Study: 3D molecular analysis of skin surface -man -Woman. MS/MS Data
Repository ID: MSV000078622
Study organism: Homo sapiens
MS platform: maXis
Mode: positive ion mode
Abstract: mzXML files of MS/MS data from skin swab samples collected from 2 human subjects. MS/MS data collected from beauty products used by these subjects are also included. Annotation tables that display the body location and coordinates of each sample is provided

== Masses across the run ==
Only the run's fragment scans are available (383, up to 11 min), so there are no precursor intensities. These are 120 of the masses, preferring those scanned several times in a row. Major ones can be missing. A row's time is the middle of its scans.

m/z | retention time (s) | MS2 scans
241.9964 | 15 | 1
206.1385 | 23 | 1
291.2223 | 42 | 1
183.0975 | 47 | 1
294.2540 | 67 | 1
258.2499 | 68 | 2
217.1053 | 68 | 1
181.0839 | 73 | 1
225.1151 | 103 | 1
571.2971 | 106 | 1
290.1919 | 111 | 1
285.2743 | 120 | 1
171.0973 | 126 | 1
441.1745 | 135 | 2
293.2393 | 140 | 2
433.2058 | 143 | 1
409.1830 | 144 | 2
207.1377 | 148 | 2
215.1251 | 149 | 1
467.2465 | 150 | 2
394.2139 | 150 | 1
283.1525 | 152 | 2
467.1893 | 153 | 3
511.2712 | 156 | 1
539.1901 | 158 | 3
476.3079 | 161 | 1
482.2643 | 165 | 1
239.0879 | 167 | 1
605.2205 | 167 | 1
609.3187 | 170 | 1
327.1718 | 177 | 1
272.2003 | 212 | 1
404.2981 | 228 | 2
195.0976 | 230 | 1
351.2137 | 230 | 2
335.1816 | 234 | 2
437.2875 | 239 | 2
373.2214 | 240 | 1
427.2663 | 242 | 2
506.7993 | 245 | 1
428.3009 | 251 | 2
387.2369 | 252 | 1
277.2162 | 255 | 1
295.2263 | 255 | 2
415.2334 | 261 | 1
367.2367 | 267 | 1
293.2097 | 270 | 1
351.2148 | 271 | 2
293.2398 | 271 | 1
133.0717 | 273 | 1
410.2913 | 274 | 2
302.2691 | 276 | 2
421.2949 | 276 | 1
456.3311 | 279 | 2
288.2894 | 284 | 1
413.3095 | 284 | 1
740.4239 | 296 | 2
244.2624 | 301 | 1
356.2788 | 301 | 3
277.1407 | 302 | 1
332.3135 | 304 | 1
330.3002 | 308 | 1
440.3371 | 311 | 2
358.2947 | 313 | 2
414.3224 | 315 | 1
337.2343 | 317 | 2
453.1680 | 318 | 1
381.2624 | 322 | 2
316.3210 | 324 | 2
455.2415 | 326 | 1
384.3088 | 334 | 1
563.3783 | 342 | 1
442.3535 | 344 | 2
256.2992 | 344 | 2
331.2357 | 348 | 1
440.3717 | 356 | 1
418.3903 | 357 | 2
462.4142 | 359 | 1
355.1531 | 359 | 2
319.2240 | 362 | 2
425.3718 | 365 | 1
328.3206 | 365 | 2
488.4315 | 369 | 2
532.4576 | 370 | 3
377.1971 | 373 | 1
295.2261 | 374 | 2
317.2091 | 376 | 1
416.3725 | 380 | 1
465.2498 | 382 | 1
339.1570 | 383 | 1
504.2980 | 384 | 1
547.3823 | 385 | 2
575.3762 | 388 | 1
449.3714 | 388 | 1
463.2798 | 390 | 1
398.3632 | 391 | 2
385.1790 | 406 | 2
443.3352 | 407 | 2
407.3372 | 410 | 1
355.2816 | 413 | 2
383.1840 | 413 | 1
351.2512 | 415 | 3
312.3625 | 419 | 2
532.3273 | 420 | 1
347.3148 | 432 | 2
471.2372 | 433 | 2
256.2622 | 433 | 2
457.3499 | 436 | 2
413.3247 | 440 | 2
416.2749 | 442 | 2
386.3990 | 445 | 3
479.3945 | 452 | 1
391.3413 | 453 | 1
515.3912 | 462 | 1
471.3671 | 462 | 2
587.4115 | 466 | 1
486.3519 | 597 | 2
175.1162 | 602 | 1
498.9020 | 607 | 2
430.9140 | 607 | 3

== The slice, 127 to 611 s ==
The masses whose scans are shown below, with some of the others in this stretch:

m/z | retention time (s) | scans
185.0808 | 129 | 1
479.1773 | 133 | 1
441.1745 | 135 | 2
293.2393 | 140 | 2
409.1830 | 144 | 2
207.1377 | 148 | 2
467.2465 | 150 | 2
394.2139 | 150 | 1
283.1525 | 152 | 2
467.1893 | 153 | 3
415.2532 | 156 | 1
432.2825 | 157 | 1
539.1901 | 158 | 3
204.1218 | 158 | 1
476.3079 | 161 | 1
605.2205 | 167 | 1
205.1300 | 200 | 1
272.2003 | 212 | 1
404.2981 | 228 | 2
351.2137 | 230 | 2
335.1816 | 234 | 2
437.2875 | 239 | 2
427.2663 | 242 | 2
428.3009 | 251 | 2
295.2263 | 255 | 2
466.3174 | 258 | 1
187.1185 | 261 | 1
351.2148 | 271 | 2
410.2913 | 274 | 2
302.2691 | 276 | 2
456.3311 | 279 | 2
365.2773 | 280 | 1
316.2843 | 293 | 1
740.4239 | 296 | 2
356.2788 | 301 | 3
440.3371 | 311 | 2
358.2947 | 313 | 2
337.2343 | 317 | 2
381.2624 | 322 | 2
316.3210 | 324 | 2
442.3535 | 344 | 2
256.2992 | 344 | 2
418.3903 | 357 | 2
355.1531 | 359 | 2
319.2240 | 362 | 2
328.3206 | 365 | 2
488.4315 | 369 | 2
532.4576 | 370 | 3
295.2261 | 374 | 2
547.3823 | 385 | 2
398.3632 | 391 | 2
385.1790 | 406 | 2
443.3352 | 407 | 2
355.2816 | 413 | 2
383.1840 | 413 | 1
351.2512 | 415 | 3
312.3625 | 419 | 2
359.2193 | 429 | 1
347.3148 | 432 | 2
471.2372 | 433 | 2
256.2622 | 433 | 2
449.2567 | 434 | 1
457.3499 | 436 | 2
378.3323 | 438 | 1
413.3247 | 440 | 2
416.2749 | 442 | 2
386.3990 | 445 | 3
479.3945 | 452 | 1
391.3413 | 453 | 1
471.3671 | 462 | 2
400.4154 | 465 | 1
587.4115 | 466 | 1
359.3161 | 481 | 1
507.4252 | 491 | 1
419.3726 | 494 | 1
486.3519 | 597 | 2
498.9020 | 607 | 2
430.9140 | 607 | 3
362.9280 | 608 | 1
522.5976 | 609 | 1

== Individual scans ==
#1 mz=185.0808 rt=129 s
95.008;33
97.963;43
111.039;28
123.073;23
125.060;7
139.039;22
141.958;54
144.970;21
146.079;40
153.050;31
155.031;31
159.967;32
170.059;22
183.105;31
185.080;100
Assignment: Best ion formula, uncertain: C9H13O4+. A better scan would help confirm this. Some main peaks are unassigned, so the spectrum may be mixed.

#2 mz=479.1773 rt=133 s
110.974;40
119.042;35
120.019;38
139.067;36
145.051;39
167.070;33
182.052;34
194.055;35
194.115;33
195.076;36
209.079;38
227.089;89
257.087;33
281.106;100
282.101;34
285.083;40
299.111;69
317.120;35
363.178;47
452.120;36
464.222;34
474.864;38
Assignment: Best ion formula, uncertain: C20H31O13+. A better scan would help confirm this.

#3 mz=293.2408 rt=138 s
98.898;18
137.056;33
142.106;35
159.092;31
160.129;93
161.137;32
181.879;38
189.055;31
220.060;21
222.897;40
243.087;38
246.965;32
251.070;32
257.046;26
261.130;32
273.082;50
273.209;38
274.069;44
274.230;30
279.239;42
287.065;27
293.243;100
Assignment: Best ion formula, uncertain: C14H33N2O4+. A better scan would help confirm this. Some main peaks are unassigned, so the spectrum may be mixed.

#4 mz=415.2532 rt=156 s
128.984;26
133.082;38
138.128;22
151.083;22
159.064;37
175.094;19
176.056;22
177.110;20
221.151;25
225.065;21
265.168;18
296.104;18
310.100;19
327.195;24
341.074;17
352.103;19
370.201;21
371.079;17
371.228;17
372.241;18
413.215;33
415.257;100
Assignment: Best ion formula, uncertain: C18H39O10+. A better scan would help confirm this. Some main peaks are unassigned, so the spectrum may be mixed.

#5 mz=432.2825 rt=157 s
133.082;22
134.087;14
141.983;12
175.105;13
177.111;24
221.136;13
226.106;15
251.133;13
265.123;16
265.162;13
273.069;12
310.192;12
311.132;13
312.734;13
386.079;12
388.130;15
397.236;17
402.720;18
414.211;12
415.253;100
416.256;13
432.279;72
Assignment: Best ion formula, uncertain: C18H42NO10+. This ion alone may not settle the call. Some main peaks are unassigned, so the spectrum may be mixed.

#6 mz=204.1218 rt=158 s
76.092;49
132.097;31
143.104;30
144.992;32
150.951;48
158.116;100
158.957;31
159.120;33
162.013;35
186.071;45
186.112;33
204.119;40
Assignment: Best ion formula, uncertain: C9H18NO4+. A better scan would help confirm this. Some main peaks are unassigned, so the spectrum may be mixed.

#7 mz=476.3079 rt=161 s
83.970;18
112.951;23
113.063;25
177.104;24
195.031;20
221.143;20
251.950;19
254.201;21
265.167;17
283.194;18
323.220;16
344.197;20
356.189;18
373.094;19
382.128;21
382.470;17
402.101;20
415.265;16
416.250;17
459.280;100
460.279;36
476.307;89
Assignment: Best ion formula, uncertain: C20H46NO11+. This ion alone may not settle the call. Some main peaks are unassigned, so the spectrum may be mixed.

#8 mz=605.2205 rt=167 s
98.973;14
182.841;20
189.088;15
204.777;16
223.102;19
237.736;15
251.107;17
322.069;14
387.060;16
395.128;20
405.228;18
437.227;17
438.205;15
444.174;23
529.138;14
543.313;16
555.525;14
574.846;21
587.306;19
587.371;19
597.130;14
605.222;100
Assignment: The ion is C28H38NaO13+. This ion alone may not settle the call.

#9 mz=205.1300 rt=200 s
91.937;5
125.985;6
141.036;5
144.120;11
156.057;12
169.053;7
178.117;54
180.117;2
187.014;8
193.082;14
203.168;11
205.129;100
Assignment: Best ion formula, uncertain: C10H18N2NaO+. This ion alone may not settle the call.

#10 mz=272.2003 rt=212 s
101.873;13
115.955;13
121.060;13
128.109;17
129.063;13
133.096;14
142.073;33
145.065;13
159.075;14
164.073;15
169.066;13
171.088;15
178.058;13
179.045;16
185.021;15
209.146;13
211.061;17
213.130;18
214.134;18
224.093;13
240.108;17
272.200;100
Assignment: Best ion formula, uncertain: C18H26NO+. A better scan would help confirm this. Some main peaks are unassigned, so the spectrum may be mixed.

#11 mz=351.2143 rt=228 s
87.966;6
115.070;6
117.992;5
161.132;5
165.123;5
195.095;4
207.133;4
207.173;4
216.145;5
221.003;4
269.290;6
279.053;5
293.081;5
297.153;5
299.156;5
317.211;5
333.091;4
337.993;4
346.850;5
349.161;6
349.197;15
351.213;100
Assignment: Best ion formula, uncertain: C18H32NaO5+. This spectrum alone may not be enough to confirm it.

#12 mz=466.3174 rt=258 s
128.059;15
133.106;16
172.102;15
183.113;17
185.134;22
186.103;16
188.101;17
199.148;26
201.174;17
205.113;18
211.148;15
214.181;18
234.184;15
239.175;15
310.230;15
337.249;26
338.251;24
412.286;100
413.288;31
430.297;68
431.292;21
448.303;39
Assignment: The ion is C26H44NO6+. Confidence 0.99.
Assigned peaks:
m/z 185.134 C14H17+
m/z 199.148 C15H19+
m/z 211.148 C16H19+
m/z 214.181 C12H24NO2+
m/z 234.184 C15H24NO+
m/z 412.286 C26H38NO3+ loss of 3 H2O
m/z 430.297 C26H40NO4+ loss of 2 H2O
m/z 448.303 C26H42NO5+ loss of H2O

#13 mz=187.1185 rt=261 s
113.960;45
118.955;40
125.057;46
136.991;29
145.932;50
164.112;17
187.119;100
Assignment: Best ion formula, uncertain: C10H16N2Na+. This ion alone may not settle the call. Some main peaks are unassigned, so the spectrum may be mixed.

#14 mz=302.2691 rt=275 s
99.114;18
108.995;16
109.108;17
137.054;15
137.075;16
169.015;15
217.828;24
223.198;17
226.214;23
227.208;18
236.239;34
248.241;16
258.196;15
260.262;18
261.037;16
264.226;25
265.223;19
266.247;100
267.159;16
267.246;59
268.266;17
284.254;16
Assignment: Best ion formula, uncertain: C17H36NO3+. Some main peaks are unassigned, so the spectrum may be mixed.

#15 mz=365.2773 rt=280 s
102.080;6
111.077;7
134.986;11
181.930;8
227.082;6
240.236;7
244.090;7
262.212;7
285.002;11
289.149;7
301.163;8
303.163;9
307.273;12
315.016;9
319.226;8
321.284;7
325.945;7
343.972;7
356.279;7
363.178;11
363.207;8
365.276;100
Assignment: Best ion formula, uncertain: C19H38N2NaO3+. A better scan would help confirm this.

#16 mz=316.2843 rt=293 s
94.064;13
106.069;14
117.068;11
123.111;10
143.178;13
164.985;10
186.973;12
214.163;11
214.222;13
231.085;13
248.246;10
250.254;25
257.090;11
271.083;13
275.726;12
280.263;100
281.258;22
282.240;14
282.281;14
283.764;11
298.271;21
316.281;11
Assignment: Best ion formula, uncertain: C18H38NO3+. Confidence 0.87.
Assigned peaks:
m/z 94.064 C6H8N+
m/z 143.178 C10H23+
m/z 250.254 C17H32N+
m/z 280.263 C18H34NO+ loss of 2 H2O
m/z 282.240 C17H32NO2+
m/z 298.271 C18H36NO2+ loss of H2O
Ranked candidates:
FA 18:1+1O, CCCCCCCCC1OC1CCCCCCCC(=O)O as [M+NH4]+ (25%)
Prosopine, CC(O)CCCCCCCCCCC1CCC(O)C(CO)N1 as [M+H]+ (12%)
none of these (63%)

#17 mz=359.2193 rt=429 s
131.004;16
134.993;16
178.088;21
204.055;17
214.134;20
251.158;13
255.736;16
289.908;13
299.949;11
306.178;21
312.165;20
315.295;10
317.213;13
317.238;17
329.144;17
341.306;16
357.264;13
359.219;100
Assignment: Best ion formula, uncertain: C20H32NaO4+. This ion alone may not settle the call.

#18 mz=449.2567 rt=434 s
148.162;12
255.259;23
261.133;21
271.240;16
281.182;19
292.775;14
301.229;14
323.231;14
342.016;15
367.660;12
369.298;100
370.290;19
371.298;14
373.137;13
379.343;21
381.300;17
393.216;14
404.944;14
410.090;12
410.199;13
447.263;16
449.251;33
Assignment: The ion is C20H42NaO7S+. A better scan would help confirm this. Some main peaks are unassigned, so the spectrum may be mixed.

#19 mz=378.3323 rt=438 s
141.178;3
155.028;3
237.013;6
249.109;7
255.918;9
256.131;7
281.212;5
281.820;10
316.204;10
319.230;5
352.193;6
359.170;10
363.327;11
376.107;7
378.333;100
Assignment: Best ion formula, uncertain: C22H45NNaO2+. This ion alone may not settle the call.

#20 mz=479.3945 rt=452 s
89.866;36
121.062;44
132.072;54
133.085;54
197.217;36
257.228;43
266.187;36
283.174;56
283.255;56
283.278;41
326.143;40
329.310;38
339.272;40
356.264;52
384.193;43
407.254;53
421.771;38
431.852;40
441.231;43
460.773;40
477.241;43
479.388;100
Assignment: Best ion formula, uncertain: C26H55O7+. Some main peaks are unassigned, so the spectrum may be mixed.

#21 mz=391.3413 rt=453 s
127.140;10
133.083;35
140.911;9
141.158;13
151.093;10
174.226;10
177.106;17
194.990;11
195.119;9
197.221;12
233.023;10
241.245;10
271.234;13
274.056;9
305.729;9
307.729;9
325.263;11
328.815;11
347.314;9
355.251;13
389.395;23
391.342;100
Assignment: Best ion formula, uncertain: C22H47O5+. A better scan would help confirm this. Some main peaks are unassigned, so the spectrum may be mixed.

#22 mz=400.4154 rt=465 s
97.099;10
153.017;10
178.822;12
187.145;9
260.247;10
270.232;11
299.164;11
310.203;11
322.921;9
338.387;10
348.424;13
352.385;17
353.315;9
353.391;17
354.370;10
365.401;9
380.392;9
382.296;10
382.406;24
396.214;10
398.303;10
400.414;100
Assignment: Best ion formula, uncertain: C25H54NO2+.

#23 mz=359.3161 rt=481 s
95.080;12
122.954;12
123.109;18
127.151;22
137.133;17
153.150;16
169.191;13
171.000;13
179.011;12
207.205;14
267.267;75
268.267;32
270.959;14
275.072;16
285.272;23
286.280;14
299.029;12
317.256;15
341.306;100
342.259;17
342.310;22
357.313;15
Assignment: Likely the lipid MG 18:0 (C21H42O4, [M+H]+). Some main peaks are unassigned, so the spectrum may be mixed.

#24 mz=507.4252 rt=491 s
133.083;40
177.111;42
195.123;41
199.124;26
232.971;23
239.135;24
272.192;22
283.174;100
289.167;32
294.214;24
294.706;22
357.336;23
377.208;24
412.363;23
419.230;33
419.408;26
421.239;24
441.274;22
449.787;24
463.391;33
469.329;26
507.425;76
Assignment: Best ion formula, uncertain: C28H59O7+. Some main peaks are unassigned, so the spectrum may be mixed.

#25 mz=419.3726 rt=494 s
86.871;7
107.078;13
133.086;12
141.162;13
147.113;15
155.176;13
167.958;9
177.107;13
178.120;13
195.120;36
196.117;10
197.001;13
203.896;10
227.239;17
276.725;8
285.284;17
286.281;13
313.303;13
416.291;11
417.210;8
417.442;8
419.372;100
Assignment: Best ion formula, uncertain: C24H51O5+. A better scan would help confirm this. Some main peaks are unassigned, so the spectrum may be mixed.

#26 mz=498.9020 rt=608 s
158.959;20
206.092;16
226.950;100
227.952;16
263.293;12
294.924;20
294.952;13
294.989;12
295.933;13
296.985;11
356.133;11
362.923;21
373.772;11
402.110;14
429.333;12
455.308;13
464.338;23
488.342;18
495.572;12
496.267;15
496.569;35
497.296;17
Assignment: Reads as salt cluster ion. A better scan would help confirm this. Confidence 0.55.

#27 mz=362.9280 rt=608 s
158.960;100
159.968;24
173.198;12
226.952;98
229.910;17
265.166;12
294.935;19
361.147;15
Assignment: Reads as salt cluster ion. Confidence 0.80.

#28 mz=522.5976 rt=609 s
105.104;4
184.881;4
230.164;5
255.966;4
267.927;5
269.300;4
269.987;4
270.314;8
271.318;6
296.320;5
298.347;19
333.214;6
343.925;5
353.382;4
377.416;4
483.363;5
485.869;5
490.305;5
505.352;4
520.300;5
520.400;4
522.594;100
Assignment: Best ion formula, uncertain: C36H76N+.

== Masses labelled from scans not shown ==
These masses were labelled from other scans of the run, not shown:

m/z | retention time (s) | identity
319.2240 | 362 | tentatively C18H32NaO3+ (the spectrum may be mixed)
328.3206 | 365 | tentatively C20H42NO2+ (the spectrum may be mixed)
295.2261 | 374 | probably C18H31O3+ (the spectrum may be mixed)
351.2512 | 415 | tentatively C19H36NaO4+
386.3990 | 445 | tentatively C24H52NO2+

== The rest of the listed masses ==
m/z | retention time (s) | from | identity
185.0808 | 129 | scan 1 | tentatively C9H13O4+ (the spectrum may be mixed)
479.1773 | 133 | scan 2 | tentatively C20H31O13+
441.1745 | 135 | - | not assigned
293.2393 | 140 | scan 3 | tentatively C14H33N2O4+ (the spectrum may be mixed)
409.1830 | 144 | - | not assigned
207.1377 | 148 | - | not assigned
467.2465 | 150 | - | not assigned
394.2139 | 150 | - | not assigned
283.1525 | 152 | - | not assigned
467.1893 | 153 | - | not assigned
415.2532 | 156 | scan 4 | tentatively C18H39O10+ (the spectrum may be mixed)
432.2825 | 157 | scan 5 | tentatively C18H42NO10+ (the spectrum may be mixed)
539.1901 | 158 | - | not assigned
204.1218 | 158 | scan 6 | tentatively C9H18NO4+ (the spectrum may be mixed)
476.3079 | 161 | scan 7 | tentatively C20H46NO11+ (the spectrum may be mixed)
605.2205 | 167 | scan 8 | probably C28H38NaO13+
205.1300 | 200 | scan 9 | tentatively C10H18N2NaO+
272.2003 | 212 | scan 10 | tentatively C18H26NO+ (the spectrum may be mixed)
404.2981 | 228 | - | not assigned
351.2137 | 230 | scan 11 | tentatively C18H32NaO5+
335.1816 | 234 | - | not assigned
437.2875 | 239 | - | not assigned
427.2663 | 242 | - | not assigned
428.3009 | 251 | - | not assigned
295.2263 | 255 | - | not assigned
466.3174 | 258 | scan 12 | C26H44NO6+
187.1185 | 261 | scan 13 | tentatively C10H16N2Na+ (the spectrum may be mixed)
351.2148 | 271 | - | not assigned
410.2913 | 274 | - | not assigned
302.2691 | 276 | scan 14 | tentatively C17H36NO3+ (the spectrum may be mixed)
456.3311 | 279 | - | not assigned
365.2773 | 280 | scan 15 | tentatively C19H38N2NaO3+
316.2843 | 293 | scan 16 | tentatively C18H38NO3+
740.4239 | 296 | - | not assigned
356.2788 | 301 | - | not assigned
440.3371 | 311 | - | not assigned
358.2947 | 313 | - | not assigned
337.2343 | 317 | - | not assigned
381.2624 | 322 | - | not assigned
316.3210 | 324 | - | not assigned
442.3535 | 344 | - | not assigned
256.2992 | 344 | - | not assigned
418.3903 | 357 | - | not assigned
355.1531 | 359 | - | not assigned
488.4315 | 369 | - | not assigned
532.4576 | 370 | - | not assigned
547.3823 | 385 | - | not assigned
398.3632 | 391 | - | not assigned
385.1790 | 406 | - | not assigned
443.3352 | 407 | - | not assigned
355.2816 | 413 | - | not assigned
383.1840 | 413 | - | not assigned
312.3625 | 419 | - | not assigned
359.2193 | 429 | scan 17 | tentatively C20H32NaO4+
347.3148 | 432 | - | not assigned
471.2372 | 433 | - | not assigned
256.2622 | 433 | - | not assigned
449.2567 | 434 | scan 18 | probably C20H42NaO7S+ (the spectrum may be mixed)
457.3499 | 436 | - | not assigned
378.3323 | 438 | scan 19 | tentatively C22H45NNaO2+
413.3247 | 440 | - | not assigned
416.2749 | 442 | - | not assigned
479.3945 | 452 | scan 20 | tentatively C26H55O7+ (the spectrum may be mixed)
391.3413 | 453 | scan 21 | tentatively C22H47O5+ (the spectrum may be mixed)
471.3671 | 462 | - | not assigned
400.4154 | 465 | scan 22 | tentatively C25H54NO2+
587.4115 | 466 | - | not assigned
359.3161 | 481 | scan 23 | likely MG 18:0, C21H42O4 [M+H]+ (the spectrum may be mixed)
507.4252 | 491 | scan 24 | tentatively C28H59O7+ (the spectrum may be mixed)
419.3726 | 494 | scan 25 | tentatively C24H51O5+ (the spectrum may be mixed)
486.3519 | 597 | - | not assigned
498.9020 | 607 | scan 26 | probably a salt cluster ion
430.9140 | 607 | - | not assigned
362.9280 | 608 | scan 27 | probably a salt cluster ion
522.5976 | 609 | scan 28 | tentatively C36H76N+